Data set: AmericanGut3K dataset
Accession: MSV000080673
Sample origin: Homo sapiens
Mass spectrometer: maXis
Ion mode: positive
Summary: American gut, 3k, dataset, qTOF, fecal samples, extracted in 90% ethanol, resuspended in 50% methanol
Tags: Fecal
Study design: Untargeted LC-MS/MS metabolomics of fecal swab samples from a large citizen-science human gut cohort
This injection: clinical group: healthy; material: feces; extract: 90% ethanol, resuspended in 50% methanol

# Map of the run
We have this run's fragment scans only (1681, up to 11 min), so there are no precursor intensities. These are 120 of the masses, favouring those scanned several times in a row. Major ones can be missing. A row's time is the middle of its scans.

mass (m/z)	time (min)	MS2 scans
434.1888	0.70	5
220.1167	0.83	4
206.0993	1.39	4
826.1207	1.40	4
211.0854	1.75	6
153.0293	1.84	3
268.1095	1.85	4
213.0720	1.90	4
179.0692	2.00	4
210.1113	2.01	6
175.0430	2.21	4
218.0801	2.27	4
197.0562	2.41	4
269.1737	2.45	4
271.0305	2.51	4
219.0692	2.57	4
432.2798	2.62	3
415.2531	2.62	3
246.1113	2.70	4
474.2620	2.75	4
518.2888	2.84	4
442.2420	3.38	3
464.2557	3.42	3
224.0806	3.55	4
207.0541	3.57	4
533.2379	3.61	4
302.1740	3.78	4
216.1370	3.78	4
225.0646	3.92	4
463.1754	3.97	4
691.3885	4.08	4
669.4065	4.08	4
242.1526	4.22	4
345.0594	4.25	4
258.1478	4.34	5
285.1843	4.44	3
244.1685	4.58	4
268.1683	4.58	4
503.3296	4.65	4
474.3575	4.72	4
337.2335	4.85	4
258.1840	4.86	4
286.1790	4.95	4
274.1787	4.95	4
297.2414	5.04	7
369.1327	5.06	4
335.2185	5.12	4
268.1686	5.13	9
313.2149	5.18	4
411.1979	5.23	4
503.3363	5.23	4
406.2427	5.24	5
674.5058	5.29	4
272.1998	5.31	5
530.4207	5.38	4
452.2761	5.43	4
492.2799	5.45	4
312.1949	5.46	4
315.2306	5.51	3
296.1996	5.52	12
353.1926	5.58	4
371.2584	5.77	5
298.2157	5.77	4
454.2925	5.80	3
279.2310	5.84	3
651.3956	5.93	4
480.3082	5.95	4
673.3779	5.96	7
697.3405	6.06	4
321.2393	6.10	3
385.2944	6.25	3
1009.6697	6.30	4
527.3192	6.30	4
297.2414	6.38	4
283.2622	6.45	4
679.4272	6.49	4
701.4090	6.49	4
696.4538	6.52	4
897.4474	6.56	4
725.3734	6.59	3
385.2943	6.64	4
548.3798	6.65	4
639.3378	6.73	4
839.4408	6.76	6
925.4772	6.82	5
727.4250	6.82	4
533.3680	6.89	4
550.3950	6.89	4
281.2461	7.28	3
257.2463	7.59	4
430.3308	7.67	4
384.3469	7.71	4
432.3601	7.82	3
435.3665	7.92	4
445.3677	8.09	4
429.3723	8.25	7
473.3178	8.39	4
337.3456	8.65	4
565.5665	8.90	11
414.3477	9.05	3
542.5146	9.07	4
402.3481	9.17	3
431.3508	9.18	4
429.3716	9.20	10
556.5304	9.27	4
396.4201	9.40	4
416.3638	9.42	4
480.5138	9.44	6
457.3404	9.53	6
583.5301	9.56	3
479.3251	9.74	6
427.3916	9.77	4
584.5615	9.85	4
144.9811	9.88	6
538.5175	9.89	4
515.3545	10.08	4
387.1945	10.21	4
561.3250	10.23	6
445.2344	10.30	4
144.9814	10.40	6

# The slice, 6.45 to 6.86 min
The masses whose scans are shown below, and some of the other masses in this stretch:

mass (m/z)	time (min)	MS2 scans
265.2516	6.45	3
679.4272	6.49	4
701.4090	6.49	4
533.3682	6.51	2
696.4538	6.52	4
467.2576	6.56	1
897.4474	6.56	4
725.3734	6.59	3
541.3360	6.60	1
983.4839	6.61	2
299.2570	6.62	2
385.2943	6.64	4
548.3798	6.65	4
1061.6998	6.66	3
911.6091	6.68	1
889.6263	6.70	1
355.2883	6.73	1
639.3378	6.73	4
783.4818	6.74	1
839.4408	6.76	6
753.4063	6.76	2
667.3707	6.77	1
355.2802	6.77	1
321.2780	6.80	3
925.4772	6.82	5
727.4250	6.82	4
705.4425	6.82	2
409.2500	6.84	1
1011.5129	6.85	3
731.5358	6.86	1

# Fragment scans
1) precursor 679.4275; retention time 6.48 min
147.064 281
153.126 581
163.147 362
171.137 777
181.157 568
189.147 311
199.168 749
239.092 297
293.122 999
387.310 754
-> Tentatively CCCCCCCCCC(CC(=O)OC(CCCCCCC)CC(=O)O)OC1OC(C)C(O)C(O)C1OC1OC(C)C(O)C(O)C1O or a related isomer (C34H62O13, [M+H]+). Confidence 0.52. Likely class: Fatty Acyls.
Structure candidates for C34H62O13 [M+H]+, most likely first: CCCCCCCCCC(CC(=O)OC(CCCCCCC)CC(=O)O)OC1OC(C)C(O)C(O)C1OC1OC(C)C(O)C(O)C1O (0.18) | CCCCCCCCCC(CC(=O)O)OC(=O)CC(CCCCCCC)OC1OC(C)C(O)C(O)C1OC1OC(C)C(O)C(O)C1O (0.14) | none of these (0.68)
Assigned peaks: m/z 387.310 C22H43O5+ | m/z 293.122 C12H21O8+ | m/z 199.168 C12H23O2+ | m/z 189.147 C10H21O3+ | m/z 181.157 C12H21O+ | m/z 171.137 C10H19O2+ | m/z 163.147 C12H19+ | m/z 153.126 C10H17O+ | m/z 147.064 C6H11O4+

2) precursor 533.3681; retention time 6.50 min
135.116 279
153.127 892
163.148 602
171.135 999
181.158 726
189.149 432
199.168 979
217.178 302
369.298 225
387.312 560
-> Composition C28H53O9+; not identified further. Confidence 0.98. Likely class: Fatty Acyls.
Assigned peaks: m/z 369.298 C22H41O4+ | m/z 217.178 C12H25O3+ | m/z 199.168 C12H23O2+ | m/z 181.158 C12H21O+ | m/z 163.148 C12H19+ | m/z 153.127 C10H17O+ | m/z 135.116 C10H15+

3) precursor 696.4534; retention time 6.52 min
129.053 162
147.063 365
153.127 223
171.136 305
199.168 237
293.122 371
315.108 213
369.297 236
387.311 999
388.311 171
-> Elutes with scan 1, and together they fit one molecule, C34H62O13, as [M+H]+ there and [M+NH4]+ here. That would make the ion C34H66NO13+.
Assigned peaks: m/z 369.297 C22H41O4+ | m/z 315.108 C17H17NO5+• | m/z 293.122 C12H21O8+ | m/z 199.168 C12H23O2+ | m/z 171.136 C10H19O2+ | m/z 153.127 C10H17O+

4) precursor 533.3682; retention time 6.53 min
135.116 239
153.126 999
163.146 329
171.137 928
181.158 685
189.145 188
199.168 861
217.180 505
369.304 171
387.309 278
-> Tentatively CCCCCCCCCC(CC(=O)OC(CCCCCCC)CC(=O)O)OC1OC(C)C(O)C(O)C1O or a related isomer (C28H52O9, [M+H]+). Confidence 0.52. Likely class: Fatty Acyls.
Structure candidates for C28H52O9 [M+H]+, most likely first: CCCCCCCCCC(CC(=O)OC(CCCCCCC)CC(=O)O)OC1OC(C)C(O)C(O)C1O (0.26) | CCCCCCCCCC(CC(=O)O)OC(=O)CC(CCCCCCC)OC1OC(C)C(O)C(O)C1O (0.18) | none of these (0.56)
Assigned peaks: m/z 387.309 C22H43O5+ | m/z 199.168 C12H23O2+ | m/z 181.158 C12H21O+ | m/z 171.137 C10H19O2+ | m/z 163.146 C12H19+ | m/z 153.126 C10H17O+ | m/z 135.116 C10H15+

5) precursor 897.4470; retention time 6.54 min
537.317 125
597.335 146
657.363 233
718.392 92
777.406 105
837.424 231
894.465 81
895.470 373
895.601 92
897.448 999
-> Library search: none. No confident formula. Mass differences fit C2H4O2 to 837.424.

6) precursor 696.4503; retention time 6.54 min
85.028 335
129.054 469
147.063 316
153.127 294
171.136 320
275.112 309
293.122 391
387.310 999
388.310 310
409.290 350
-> Comes out with scan 1, and together they fit one molecule, C34H62O13, as [M+H]+ there and [M+NH4]+ here. So this ion is probably C34H66NO13+.
Assigned peaks: m/z 293.122 C12H21O8+ | m/z 275.112 C12H19O7+ | m/z 171.136 C10H19O2+ | m/z 153.127 C10H17O+ | m/z 147.063 C6H11O4+ | m/z 129.054 C6H9O3+ | m/z 85.028 C4H5O2+

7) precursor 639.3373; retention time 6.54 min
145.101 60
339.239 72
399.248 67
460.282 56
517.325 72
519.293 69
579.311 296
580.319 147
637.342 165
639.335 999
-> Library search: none. No confident formula.

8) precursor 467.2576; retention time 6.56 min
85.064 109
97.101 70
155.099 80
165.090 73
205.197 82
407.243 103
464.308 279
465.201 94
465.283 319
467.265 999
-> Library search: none. No confident formula. Low-mass fragments fit 97.101 C7H13+.

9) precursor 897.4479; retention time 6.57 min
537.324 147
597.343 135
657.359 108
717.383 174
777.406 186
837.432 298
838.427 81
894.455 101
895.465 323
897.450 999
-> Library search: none. No confident formula. Mass differences fit C6H12O6 to 717.383.

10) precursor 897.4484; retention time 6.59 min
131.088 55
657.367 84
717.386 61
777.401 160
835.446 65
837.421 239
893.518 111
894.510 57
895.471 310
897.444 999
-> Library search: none. No confident formula. Mass differences fit C6H12O6 to 717.386.

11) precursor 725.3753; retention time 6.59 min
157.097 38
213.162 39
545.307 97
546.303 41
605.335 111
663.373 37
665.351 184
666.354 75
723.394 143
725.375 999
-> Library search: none. No confident formula. Mass differences fit C2H4O2 to 665.351.

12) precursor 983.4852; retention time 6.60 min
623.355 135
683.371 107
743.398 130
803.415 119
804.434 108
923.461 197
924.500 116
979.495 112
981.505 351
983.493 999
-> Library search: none. No confident formula. Mass differences fit C2H4O2 to 923.461.

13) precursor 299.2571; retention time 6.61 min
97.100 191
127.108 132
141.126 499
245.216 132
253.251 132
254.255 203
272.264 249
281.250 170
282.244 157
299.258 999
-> Composition C18H35O3+; not identified further.

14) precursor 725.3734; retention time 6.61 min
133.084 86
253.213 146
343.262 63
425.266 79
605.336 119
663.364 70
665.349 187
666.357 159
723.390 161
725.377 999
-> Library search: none. No confident formula. Mass differences fit C2H4O2 to 665.349.

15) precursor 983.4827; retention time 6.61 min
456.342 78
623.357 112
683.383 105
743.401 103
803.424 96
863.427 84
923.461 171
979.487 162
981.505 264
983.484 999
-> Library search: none. No confident formula. Mass differences fit C2H4O2 to 923.461.

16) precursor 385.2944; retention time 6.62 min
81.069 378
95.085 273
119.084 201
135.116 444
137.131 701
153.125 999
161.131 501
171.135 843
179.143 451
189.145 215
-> Best ion formula, uncertain: C22H41O5+. A better scan would help confirm this.

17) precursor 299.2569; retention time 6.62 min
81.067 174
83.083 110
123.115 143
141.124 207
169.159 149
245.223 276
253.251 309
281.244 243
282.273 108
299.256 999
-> Composition C18H35O3+; not identified further.

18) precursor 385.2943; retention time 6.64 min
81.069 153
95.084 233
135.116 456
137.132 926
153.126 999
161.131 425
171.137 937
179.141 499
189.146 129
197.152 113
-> Best ion formula, uncertain: C22H41O5+. Confidence 0.72.
Assigned peaks: m/z 197.152 C12H21O2+ | m/z 179.141 C12H19O+ | m/z 171.137 C10H19O2+ | m/z 161.131 C12H17+ | m/z 153.126 C10H17O+ | m/z 137.132 C10H17+ | m/z 135.116 C10H15+ | m/z 81.069 C6H9+

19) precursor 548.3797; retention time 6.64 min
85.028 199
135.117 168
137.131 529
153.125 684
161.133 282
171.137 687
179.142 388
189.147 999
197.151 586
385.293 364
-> Ion C28H54NO9+, likely [M+NH4]+ of C28H50O9; structure open. Confidence 0.95. Likely class: Fatty Acyls.
Structure candidates for C28H50O9 [M+NH4]+, most likely first: CCCCCCC=CCC(CC(=O)OC(CCCCCCC)CC(=O)O)OC1OC(C)C(O)C(O)C1O (0.29) | CCCCCCC=CCC(CC(=O)O)OC(=O)CC(CCCCCCC)OC1OC(C)C(O)C(O)C1O (in silico) (0.04) | none of these (0.67)
Assigned peaks: m/z 385.293 C22H41O5+ | m/z 197.151 C12H21O2+ | m/z 189.147 C10H21O3+ | m/z 179.142 C12H19O+ | m/z 171.137 C10H19O2+ | m/z 153.125 C10H17O+ | m/z 137.131 C10H17+ | m/z 135.117 C10H15+ | m/z 85.028 C4H5O2+

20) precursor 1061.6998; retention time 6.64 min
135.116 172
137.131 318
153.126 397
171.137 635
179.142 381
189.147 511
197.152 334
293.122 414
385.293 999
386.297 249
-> Appears at about the same time as scan 19, and the two masses fit one molecule, C28H50O9, as [M+NH4]+ there and [2M+H]+ here. That would make the ion C56H101O18+.
Assigned peaks: m/z 385.293 C22H41O5+ | m/z 293.122 C12H21O8+ | m/z 197.152 C12H21O2+ | m/z 189.147 C10H21O3+ | m/z 179.142 C12H19O+ | m/z 171.137 C10H19O2+ | m/z 153.126 C10H17O+ | m/z 137.131 C10H17+ | m/z 135.116 C10H15+

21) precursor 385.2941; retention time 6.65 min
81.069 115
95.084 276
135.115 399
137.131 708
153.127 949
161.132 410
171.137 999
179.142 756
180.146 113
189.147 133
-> Best ion formula, uncertain: C22H41O5+. Confidence 0.72.
Assigned peaks: m/z 189.147 C10H21O3+ | m/z 179.142 C12H19O+ | m/z 171.137 C10H19O2+ | m/z 161.132 C12H17+ | m/z 153.127 C10H17O+ | m/z 137.131 C10H17+ | m/z 135.115 C10H15+ | m/z 81.069 C6H9+

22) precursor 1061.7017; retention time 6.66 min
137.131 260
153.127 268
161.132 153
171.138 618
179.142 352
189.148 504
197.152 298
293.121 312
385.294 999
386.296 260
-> Appears at about the same time as scan 19, and the two masses fit one molecule, C28H50O9, as [M+NH4]+ there and [2M+H]+ here. Without that clue: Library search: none. No confident formula. Low-mass fragments fit 171.138 C10H19O2+, 161.132 C12H17+, 153.127 C10H17O+, 137.131 C10H17+.

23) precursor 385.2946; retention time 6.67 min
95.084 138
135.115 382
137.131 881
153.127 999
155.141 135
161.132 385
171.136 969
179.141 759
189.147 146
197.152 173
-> Best ion formula, uncertain: C22H41O5+. Confidence 0.72.
Assigned peaks: m/z 197.152 C12H21O2+ | m/z 189.147 C10H21O3+ | m/z 179.141 C12H19O+ | m/z 171.136 C10H19O2+ | m/z 161.132 C12H17+ | m/z 153.127 C10H17O+ | m/z 137.131 C10H17+ | m/z 135.115 C10H15+ | m/z 95.084 C7H11+

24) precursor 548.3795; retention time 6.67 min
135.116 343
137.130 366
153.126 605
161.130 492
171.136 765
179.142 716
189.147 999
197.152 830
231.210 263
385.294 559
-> Composition C28H54NO9+; not identified further. Confidence 1.00. Likely class: Fatty Acyls.
Assigned peaks: m/z 385.294 C25H39NO2+• | m/z 231.210 C17H27+ | m/z 197.152 C12H21O2+ | m/z 189.147 C10H21O3+ | m/z 179.142 C12H19O+ | m/z 171.136 C10H19O2+ | m/z 153.126 C10H17O+ | m/z 135.116 C10H15+

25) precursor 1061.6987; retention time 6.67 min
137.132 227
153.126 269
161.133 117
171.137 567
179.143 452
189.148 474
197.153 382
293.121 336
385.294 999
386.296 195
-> Comes out with scan 19, and the two masses fit one molecule, C28H50O9, as [M+NH4]+ there and [2M+H]+ here. So this ion is probably C56H101O18+.
Assigned peaks: m/z 385.294 C22H41O5+ | m/z 293.121 C12H21O8+ | m/z 197.153 C12H21O2+ | m/z 189.148 C10H21O3+ | m/z 179.143 C12H19O+ | m/z 171.137 C10H19O2+ | m/z 153.126 C10H17O+ | m/z 137.132 C10H17+

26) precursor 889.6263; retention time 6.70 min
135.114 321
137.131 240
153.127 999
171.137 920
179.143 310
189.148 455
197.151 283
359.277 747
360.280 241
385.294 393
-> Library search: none. No confident formula. Low-mass fragments fit 153.127 C10H17O+, 137.131 C10H17+.

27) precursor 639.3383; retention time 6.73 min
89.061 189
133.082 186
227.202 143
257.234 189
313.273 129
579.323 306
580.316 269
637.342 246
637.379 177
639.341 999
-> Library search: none. No confident formula.

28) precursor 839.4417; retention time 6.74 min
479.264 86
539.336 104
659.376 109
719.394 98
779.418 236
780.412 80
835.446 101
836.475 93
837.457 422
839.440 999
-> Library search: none. No confident formula. Mass differences fit C2H4O2 to 779.418, C6H12O6 to 659.376.

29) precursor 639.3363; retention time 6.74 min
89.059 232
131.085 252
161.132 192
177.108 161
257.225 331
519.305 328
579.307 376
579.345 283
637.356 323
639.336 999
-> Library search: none. No confident formula. Low-mass fragments fit 131.085 C10H11+, 89.059 C4H9O2+.

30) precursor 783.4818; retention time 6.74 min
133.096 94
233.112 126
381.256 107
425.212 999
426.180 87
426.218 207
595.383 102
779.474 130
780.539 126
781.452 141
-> Tentatively COc1ccc(N2CCN(c3c(C)c(C)c4c(c3C)CC(C)(C)O4)CC2)cc1 or a related isomer (C24H32N2O2, [2M+Na]+). This ion alone may not settle the call. Confidence 0.51.
Assigned peaks: m/z 425.212 C21H30N4NaO4+ | m/z 381.256 C29H33+ | m/z 233.112 C10H16N3NaO2+• | m/z 133.096 C5H13N2O2+

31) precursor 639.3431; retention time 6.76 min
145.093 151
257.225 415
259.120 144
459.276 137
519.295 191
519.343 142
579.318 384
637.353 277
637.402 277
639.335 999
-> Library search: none. No confident formula.

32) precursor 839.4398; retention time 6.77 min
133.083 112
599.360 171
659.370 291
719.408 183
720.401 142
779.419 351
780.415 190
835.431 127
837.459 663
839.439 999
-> Best ion formula, uncertain: C41H68NaO16+. A better scan would help confirm this.

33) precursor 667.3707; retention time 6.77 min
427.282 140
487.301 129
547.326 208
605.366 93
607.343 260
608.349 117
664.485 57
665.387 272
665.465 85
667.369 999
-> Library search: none. No confident formula.

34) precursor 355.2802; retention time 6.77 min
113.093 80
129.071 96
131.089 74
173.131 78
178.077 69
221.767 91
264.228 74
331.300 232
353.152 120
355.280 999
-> Composition C19H40NaO4+; not identified further. This ion alone may not settle the call.

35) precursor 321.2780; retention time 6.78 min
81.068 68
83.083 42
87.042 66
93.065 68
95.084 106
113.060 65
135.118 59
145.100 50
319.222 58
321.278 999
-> Composition C21H37O2+; not identified further.

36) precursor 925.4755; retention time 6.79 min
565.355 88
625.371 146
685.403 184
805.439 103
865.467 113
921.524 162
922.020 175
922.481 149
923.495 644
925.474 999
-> Best ion formula, uncertain: C45H74NaO18+. A better scan would help confirm this.

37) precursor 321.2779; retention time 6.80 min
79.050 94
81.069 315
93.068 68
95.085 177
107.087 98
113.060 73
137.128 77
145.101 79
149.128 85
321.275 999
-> Composition C21H37O2+; not identified further.

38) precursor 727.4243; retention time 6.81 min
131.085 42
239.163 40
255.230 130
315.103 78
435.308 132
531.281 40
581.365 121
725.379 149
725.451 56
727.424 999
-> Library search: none. No confident formula. Mass differences fit C6H10O4 to 581.365. Low-mass fragments fit 131.085 C10H11+.

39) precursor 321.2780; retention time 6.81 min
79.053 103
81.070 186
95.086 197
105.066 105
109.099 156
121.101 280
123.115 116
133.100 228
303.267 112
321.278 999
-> Ion C21H37O2+, likely [M+H]+ of C21H36O2; structure open.

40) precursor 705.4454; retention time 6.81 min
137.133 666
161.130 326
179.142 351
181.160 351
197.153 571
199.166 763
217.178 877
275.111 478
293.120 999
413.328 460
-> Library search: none. No confident formula.

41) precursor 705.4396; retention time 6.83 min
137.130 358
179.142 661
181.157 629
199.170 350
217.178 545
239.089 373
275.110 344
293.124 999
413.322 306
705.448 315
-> Best ion formula, uncertain: C34H66NaO13+. A better scan would help confirm this. Confidence 0.68.
Structure candidates for C34H66O13 [M+Na]+, most likely first: CCCCCCCCCCCCCC(=O)OCCOCCOCCOCCOCCOCCOCCOCCOCCOCC(=O)O (in silico) (0.14) | none of these (0.86)
Assigned peaks: m/z 239.089 C12H15O5+ | m/z 217.178 C12H25O3+ | m/z 181.157 C12H21O+ | m/z 179.142 C12H19O+

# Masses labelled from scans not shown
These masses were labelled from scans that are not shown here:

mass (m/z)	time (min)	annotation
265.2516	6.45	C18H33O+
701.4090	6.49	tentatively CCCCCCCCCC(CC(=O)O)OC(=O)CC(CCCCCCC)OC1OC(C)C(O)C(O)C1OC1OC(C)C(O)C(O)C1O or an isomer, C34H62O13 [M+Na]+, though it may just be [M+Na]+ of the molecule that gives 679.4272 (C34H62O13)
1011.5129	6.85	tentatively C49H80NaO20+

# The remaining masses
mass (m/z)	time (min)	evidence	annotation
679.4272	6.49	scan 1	tentatively CCCCCCCCCC(CC(=O)OC(CCCCCCC)CC(=O)O)OC1OC(C)C(O)C(O)C1OC1OC(C)C(O)C(O)C1O or an isomer, C34H62O13 [M+H]+
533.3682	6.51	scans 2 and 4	tentatively CCCCCCCCCC(CC(=O)OC(CCCCCCC)CC(=O)O)OC1OC(C)C(O)C(O)C1O or an isomer, C28H52O9 [M+H]+
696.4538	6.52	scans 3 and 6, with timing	probably [M+NH4]+ of the molecule that gives 679.4272 (C34H62O13)
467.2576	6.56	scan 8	not assigned
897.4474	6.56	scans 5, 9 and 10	not assigned
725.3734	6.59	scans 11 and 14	not assigned
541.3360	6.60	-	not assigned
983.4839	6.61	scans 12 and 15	not assigned
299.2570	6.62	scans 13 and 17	probably C18H35O3+
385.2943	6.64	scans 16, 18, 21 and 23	tentatively C22H41O5+
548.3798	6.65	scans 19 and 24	probably C28H50O9 [M+NH4]+
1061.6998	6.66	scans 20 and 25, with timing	probably [2M+H]+ of the molecule that gives 548.3798 (C28H50O9)
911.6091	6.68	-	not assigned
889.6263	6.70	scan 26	not assigned
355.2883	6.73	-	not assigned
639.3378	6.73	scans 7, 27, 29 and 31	not assigned
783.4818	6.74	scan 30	tentatively COc1ccc(N2CCN(c3c(C)c(C)c4c(c3C)CC(C)(C)O4)CC2)cc1 or an isomer, C24H32N2O2 [2M+Na]+
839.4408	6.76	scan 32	tentatively C41H68NaO16+
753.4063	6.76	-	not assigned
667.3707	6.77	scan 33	not assigned
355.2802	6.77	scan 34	probably C19H40NaO4+
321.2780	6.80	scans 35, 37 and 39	probably C21H36O2 [M+H]+
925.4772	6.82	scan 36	tentatively C45H74NaO18+
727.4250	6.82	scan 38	not assigned
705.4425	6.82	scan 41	tentatively C34H66NaO13+
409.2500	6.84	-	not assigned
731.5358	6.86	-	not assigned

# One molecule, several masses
- At 6.49 min, 2 masses probably come from one molecule, tentatively CCCCCCCCCC(CC(=O)OC(CCCCCCC)CC(=O)O)OC1OC(C)C(O)C(O)C1OC1OC(C)C(O)C(O)C1O or an isomer (C34H62O13): 679.4272 [M+H]+ and 696.4538 [M+NH4]+.
- At 6.65 min, 2 masses probably come from one molecule, C28H50O9: 548.3798 [M+NH4]+ and 1061.6998 [2M+H]+.